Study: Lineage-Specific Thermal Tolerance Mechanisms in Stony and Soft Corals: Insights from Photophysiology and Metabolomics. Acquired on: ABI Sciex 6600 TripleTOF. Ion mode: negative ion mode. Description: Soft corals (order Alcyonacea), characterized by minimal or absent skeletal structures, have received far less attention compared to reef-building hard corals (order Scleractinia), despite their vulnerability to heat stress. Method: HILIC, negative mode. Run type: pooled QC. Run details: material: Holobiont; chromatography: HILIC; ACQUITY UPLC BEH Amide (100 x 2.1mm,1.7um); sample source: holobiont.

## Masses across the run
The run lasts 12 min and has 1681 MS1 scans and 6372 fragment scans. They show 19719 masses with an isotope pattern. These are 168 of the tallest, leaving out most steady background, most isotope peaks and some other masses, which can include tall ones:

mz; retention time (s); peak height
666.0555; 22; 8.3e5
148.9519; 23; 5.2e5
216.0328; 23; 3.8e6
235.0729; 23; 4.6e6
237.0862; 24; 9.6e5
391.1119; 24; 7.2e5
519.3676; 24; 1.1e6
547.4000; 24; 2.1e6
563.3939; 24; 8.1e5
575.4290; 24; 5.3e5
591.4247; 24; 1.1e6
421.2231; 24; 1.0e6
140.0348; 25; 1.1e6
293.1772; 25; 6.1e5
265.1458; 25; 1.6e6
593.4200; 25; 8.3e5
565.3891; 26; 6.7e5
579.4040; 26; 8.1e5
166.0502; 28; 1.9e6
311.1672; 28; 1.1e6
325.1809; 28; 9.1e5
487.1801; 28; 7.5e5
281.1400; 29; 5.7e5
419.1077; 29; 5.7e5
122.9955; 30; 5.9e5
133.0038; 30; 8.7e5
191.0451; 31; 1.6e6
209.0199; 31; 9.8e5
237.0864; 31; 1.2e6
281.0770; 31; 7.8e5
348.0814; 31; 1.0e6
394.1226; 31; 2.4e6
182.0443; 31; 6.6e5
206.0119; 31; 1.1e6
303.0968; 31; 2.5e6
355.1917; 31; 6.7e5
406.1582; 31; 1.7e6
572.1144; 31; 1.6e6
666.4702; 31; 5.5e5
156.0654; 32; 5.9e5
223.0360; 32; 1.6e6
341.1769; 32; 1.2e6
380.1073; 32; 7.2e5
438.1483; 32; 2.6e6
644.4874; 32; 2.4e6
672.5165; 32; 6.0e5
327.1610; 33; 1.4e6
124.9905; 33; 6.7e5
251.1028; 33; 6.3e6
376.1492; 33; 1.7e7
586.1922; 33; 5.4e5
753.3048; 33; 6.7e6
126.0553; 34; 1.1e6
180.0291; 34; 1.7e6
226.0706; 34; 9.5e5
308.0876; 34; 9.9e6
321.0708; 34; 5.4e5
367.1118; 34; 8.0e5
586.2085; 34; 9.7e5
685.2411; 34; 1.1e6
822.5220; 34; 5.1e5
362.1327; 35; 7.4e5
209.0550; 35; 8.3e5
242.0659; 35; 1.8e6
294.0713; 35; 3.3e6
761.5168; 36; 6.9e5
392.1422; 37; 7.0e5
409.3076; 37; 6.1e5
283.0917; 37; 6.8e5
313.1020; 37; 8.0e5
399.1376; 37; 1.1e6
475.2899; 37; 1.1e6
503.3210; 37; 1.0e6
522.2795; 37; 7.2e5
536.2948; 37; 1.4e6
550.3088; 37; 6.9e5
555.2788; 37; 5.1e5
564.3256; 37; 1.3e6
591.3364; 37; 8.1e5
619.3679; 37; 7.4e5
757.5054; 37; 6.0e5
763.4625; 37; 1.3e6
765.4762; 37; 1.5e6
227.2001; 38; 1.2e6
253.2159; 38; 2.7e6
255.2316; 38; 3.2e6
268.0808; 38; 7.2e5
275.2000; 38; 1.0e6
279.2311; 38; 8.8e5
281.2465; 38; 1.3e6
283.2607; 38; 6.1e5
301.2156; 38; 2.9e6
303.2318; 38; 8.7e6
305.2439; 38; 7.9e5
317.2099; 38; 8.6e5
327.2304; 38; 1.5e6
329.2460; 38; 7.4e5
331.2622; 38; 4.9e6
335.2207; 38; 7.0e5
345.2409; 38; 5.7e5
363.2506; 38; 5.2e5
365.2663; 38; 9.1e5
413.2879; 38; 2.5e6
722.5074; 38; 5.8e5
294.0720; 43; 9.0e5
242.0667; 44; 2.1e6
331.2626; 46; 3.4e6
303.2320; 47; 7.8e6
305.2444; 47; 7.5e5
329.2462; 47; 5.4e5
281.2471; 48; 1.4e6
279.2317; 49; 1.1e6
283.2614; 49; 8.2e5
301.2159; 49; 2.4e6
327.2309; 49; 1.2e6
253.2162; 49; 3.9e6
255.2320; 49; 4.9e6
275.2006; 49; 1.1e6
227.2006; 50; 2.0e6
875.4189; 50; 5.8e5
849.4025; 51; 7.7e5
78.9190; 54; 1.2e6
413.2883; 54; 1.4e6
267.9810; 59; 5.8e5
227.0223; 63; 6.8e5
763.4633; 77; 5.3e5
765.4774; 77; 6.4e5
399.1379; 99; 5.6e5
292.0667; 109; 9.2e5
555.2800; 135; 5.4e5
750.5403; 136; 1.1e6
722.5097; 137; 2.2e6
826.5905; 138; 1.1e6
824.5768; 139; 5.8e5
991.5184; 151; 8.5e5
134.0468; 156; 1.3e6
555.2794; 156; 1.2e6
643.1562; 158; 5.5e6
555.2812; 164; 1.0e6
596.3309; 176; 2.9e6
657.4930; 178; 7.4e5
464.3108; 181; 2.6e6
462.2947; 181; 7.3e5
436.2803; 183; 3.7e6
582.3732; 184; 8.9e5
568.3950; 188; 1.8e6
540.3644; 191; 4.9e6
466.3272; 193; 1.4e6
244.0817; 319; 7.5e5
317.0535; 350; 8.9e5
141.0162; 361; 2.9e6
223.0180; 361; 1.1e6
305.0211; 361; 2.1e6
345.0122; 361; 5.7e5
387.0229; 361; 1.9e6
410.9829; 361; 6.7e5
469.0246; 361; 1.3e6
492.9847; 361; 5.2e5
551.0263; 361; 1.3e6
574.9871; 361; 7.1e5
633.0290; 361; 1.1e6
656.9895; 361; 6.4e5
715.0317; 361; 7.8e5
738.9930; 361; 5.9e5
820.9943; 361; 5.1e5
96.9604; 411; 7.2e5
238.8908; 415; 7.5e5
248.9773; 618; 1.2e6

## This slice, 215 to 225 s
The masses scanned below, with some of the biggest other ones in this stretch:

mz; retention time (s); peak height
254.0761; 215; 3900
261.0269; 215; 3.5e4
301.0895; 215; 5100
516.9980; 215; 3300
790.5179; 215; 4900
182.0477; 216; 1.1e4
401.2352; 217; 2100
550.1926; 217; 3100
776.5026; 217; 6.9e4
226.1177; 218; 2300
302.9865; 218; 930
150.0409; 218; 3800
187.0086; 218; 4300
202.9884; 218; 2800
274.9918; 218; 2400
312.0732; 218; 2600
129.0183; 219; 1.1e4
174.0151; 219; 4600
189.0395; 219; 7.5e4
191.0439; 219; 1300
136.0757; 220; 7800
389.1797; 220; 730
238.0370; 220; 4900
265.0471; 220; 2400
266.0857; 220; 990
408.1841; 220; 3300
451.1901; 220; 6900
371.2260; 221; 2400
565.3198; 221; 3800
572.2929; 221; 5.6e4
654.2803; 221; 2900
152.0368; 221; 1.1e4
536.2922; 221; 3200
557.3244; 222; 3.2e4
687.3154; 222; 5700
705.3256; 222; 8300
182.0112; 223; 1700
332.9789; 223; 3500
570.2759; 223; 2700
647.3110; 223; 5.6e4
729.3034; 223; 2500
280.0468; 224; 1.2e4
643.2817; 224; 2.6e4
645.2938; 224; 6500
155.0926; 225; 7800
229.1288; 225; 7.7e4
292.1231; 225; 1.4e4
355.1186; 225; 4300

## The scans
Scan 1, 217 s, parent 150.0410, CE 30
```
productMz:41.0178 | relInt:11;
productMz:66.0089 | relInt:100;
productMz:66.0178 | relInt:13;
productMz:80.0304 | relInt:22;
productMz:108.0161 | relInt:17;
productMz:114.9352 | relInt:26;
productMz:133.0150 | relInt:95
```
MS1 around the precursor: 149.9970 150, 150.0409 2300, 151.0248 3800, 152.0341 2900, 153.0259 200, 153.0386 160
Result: [M-H]- of C5H5N5O; best candidate, uncertain: guanine, Nc1nc(O)c2[nH]cnc2n1. A better scan would help confirm this.
Candidates for C5H5N5O [M-H]-, with the chance of each: guanine, Nc1nc(O)c2[nH]cnc2n1 (0.51); 6-amino-9H-purin-1-ium-1-olate, Nc1c2nc[nH]c2nc[n+]1[O-] (0.11); 8-Oxo-adenine, Nc1ncnc2nc(O)[nH]c12 (0.05); not listed (0.33)

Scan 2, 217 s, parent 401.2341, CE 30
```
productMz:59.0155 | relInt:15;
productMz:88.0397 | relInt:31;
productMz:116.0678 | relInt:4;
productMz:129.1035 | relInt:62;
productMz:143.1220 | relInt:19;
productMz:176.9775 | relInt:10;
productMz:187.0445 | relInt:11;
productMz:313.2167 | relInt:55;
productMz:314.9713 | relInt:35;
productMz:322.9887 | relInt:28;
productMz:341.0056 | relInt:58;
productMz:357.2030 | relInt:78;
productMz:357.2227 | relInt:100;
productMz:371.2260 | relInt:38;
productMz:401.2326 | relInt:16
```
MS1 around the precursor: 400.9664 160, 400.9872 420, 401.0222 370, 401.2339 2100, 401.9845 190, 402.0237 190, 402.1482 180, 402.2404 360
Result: Neutral losses: CH2O to 371.2260. Small ions: 88.0397 C3H6NO2-, 59.0155 C2H3O2-.

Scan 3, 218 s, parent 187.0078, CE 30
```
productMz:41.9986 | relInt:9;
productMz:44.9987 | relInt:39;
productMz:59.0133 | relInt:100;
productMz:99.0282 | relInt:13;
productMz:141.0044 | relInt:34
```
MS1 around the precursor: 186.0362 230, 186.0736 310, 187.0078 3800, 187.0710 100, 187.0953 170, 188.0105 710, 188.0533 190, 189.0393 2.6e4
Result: Small ions: 59.0133 C2H3O2-.

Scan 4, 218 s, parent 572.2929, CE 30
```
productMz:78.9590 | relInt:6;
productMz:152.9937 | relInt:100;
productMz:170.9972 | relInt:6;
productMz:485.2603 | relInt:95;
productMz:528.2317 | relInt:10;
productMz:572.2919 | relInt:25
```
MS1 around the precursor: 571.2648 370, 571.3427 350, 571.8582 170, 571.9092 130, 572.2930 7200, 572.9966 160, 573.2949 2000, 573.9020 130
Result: Ion formula C28H47NO9P-; adduct and structure open.

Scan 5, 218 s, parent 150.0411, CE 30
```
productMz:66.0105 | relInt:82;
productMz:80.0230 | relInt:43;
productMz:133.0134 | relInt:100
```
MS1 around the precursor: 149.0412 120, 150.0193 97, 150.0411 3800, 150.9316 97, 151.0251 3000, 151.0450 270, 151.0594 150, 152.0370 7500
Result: Ion formula C5H4N5O-; adduct and structure open. A better scan would help confirm this.

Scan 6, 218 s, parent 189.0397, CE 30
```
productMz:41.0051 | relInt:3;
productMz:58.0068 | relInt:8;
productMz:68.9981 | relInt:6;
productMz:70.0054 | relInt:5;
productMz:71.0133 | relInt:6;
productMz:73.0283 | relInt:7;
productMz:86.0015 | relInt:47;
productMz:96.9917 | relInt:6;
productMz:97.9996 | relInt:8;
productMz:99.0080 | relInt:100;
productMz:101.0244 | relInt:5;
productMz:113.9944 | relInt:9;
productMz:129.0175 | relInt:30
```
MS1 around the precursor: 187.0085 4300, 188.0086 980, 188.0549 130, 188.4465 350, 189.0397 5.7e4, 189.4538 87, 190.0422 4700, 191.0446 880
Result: Ion formula C7H9O6-; adduct and structure open.
Fragment ions: 68.9981 C3HO2-; 71.0133 C3H3O2-; 73.0283 C3H5O2-; 96.9917 C4HO3- (loss of C3H8O3); 99.0080 C4H3O3- (loss of C3H6O3); 101.0244 C4H5O3- (loss of C3H4O3); 129.0175 C5H5O4- (loss of C2H4O2)

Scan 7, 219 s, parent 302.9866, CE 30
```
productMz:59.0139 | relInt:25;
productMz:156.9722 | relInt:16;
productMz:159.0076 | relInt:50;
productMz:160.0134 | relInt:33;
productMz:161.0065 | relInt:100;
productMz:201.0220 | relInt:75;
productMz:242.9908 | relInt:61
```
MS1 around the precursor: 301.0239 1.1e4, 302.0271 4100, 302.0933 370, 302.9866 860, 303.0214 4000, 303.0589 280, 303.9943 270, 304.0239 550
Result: Small ions: 59.0139 C2H3O2-. Tentative formulas, best first: C10H5F2N2O5S-, score 0.53; C8H7N4O5S2-, score 0.13. If right, neutral C10H6F2N2O5S, [M-H]-. The spectrum may be mixed.

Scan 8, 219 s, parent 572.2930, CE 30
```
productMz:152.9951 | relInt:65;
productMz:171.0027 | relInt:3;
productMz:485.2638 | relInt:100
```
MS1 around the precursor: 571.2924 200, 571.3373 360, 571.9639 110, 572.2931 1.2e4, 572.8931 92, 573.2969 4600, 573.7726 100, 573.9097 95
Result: Tentatively the lipid LPS 22:4 (C28H48NO9P, [M-H]-).
Fragment ions: 152.9951 C3H6O5P-; 485.2638 C25H42O7P- (loss of C3H5NO2)

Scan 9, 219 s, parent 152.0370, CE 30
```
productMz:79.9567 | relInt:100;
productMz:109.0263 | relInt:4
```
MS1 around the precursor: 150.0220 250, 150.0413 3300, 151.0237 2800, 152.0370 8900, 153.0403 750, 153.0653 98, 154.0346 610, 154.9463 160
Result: Ion formula probably C4H10NO3S-.

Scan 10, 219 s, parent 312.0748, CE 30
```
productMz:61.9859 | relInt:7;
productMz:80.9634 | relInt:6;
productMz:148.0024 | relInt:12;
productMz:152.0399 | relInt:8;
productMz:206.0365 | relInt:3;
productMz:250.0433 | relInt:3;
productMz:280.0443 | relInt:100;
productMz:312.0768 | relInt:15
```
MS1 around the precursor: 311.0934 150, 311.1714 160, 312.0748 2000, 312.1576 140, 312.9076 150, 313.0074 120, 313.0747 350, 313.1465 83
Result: Ion formula probably C16H11FN3O3-. A better scan would help confirm this.

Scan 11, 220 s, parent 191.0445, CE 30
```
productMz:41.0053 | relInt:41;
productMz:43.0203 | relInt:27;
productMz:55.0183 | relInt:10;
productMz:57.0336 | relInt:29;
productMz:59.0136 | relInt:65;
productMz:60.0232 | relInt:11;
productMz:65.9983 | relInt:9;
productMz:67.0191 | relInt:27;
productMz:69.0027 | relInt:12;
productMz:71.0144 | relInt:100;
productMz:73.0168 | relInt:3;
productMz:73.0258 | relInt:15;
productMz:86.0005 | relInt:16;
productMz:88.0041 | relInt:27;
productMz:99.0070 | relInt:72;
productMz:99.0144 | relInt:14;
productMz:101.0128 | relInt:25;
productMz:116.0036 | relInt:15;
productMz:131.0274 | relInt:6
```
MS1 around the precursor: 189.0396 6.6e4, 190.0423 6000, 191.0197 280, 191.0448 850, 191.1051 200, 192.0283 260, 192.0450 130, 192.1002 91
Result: Ion formula probably C7H9O6-. The selected precursor is its M+2 isotope peak.

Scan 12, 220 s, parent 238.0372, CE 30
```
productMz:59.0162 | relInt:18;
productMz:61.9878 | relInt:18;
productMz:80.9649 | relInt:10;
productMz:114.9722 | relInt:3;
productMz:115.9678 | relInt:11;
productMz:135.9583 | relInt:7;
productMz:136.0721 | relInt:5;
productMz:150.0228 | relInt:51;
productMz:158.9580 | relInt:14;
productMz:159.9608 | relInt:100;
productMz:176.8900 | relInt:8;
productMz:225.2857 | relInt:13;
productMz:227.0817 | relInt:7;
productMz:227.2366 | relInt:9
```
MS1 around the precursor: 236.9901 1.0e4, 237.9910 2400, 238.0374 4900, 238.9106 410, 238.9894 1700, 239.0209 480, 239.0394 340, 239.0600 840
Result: Likely inorganic or metal-containing ion. A better scan would help confirm this.

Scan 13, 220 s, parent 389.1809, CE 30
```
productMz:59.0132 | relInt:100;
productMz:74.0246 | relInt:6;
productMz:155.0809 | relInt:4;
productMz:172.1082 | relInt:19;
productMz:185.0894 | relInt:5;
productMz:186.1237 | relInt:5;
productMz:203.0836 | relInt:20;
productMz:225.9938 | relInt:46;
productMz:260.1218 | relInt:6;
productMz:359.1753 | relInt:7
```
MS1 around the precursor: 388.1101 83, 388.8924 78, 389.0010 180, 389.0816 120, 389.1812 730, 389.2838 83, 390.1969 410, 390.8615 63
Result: Small ions: 74.0246 C2H4NO2-, 59.0132 C2H3O2-.

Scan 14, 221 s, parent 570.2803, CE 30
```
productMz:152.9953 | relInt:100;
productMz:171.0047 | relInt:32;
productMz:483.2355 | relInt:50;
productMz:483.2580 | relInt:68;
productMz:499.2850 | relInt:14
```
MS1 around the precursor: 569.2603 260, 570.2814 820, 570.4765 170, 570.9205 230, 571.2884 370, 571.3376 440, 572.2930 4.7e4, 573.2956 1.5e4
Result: Likely the lipid LPS 22:5 (C28H46NO9P, [M-H]-).
Fragment ions: 152.9953 C3H6O5P-; 171.0047 C3H8O6P-

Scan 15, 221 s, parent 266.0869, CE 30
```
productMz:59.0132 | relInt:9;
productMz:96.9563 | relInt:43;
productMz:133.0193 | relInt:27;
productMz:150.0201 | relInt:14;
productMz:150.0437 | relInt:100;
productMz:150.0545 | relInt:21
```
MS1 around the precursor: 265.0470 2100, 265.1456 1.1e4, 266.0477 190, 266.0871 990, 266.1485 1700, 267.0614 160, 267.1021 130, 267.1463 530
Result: C10H12N5O4-; most likely C10H13N5O4 as [M-H]-. No structure assigned. A better scan would help confirm this. The spectrum may be mixed.
Candidates for C10H13N5O4 [M-H]-, with the chance of each: Nc1nc(=O)c2ncn(C3OC(CO)CC3O)c2[nH]1 (0.09); 2'-Deoxyguanosine, N=c1nc(O)c2ncn(C3CC(O)C(CO)O3)c2[nH]1 (0.04); not listed (0.87)
Fragment ions: 59.0132 C2H3O2-; 150.0201 C7H4NO3-

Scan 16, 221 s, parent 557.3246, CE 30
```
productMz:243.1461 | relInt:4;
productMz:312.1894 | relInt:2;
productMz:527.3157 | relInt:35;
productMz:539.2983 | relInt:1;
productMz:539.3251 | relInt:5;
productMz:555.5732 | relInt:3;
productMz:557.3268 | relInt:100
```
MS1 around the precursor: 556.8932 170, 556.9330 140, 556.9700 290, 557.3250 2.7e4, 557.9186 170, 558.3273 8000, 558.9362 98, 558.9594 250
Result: C25H45N6O8-; most likely C25H46N6O8 as [M-H]-. No structure assigned.
Fragment ions: 243.1461 C10H19N4O3-; 527.3157 C24H43N6O7- (loss of CH2O); 539.3251 C25H43N6O7- (loss of H2O); 557.3268 precursor

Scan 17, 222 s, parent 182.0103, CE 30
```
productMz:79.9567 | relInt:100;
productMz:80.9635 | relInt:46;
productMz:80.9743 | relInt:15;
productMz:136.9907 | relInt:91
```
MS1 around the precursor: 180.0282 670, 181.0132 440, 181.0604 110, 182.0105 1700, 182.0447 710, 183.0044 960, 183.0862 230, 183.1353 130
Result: C4H8NO5S-; most likely C4H9NO5S as [M-H]-. No structure assigned. A better scan would help confirm this.
Candidates for C4H9NO5S [M-H]-, with the chance of each: Homocysteic acid, NC(CCS(=O)(=O)O)C(=O)O (0.12); not listed (0.88)
Fragment ions: 80.9635 HO3S-; 136.9907 C3H5O4S- (loss of CH3NO)

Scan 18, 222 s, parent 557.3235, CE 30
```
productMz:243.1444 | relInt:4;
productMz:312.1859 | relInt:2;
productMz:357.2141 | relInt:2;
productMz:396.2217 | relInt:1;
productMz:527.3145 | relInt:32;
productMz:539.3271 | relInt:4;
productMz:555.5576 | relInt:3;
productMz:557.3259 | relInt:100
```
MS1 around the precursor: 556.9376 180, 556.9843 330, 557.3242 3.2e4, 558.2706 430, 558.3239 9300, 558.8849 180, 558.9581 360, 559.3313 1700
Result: C25H45N6O8-; most likely C25H46N6O8 as [M-H]-. No structure assigned.
Fragment ions: 312.1859 C10H26N5O6-; 357.2141 C16H29N4O5-; 527.3145 C24H43N6O7- (loss of CH2O); 557.3259 precursor

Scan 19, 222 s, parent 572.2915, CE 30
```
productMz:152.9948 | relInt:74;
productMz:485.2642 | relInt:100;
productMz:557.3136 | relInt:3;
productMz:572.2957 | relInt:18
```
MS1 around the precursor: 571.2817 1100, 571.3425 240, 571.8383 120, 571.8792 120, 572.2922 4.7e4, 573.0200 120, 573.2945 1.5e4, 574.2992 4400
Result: Tentatively the lipid LPS 22:4 (C28H48NO9P, [M-H]-).
Fragment ions: 152.9948 C3H6O5P-; 485.2642 C25H42O7P- (loss of C3H5NO2); 572.2957 precursor

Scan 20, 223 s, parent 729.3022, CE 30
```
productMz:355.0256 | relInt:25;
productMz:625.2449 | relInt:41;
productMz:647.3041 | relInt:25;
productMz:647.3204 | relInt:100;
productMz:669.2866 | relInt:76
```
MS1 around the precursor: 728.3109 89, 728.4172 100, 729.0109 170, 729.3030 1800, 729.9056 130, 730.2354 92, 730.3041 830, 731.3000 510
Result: Neutral losses: C2H4O2 to 669.2866. Tentative formulas, best first: C45H45O9-, score 0.21.

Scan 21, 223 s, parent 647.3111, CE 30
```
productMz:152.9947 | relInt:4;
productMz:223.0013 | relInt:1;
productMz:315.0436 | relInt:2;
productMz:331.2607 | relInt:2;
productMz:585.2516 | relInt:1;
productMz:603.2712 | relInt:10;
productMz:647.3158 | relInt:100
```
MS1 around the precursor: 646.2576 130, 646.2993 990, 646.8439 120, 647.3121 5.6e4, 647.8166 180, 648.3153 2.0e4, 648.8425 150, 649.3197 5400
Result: Ion formula C31H52O12P-; adduct and structure open. A better scan would help confirm this.

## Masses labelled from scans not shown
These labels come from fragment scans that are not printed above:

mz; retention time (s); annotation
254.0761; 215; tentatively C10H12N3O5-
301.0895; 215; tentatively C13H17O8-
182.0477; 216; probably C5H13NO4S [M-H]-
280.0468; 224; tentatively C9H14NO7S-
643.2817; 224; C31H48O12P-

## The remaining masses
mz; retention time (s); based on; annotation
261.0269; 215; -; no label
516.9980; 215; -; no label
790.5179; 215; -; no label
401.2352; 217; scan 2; no label
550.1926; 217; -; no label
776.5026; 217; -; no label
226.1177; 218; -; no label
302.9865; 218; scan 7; no label
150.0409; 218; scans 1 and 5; tentatively guanine, C5H5N5O [M-H]-
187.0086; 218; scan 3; no label
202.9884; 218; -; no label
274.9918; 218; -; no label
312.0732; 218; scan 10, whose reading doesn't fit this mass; no label
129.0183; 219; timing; probably an in-source fragment of the molecule that gives 189.0395 (C7H9O6-)
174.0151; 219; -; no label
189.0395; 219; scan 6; C7H9O6-
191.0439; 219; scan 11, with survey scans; probably an isotope peak of 189.0395
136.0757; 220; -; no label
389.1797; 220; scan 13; no label
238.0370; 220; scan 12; probably an inorganic or metal-containing ion
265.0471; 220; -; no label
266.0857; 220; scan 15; probably C10H13N5O4 [M-H]- (the spectrum may be mixed)
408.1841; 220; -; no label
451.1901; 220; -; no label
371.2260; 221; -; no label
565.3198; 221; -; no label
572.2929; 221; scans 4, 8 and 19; tentatively LPS 22:4, C28H48NO9P [M-H]-
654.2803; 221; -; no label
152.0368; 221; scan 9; tentatively C4H10NO3S-
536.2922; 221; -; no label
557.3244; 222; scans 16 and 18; probably C25H46N6O8 [M-H]-
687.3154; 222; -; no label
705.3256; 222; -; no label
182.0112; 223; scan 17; probably C4H9NO5S [M-H]-
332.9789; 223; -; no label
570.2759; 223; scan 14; likely LPS 22:5, C28H46NO9P [M-H]-
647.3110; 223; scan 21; probably C31H52O12P-
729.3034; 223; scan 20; no label
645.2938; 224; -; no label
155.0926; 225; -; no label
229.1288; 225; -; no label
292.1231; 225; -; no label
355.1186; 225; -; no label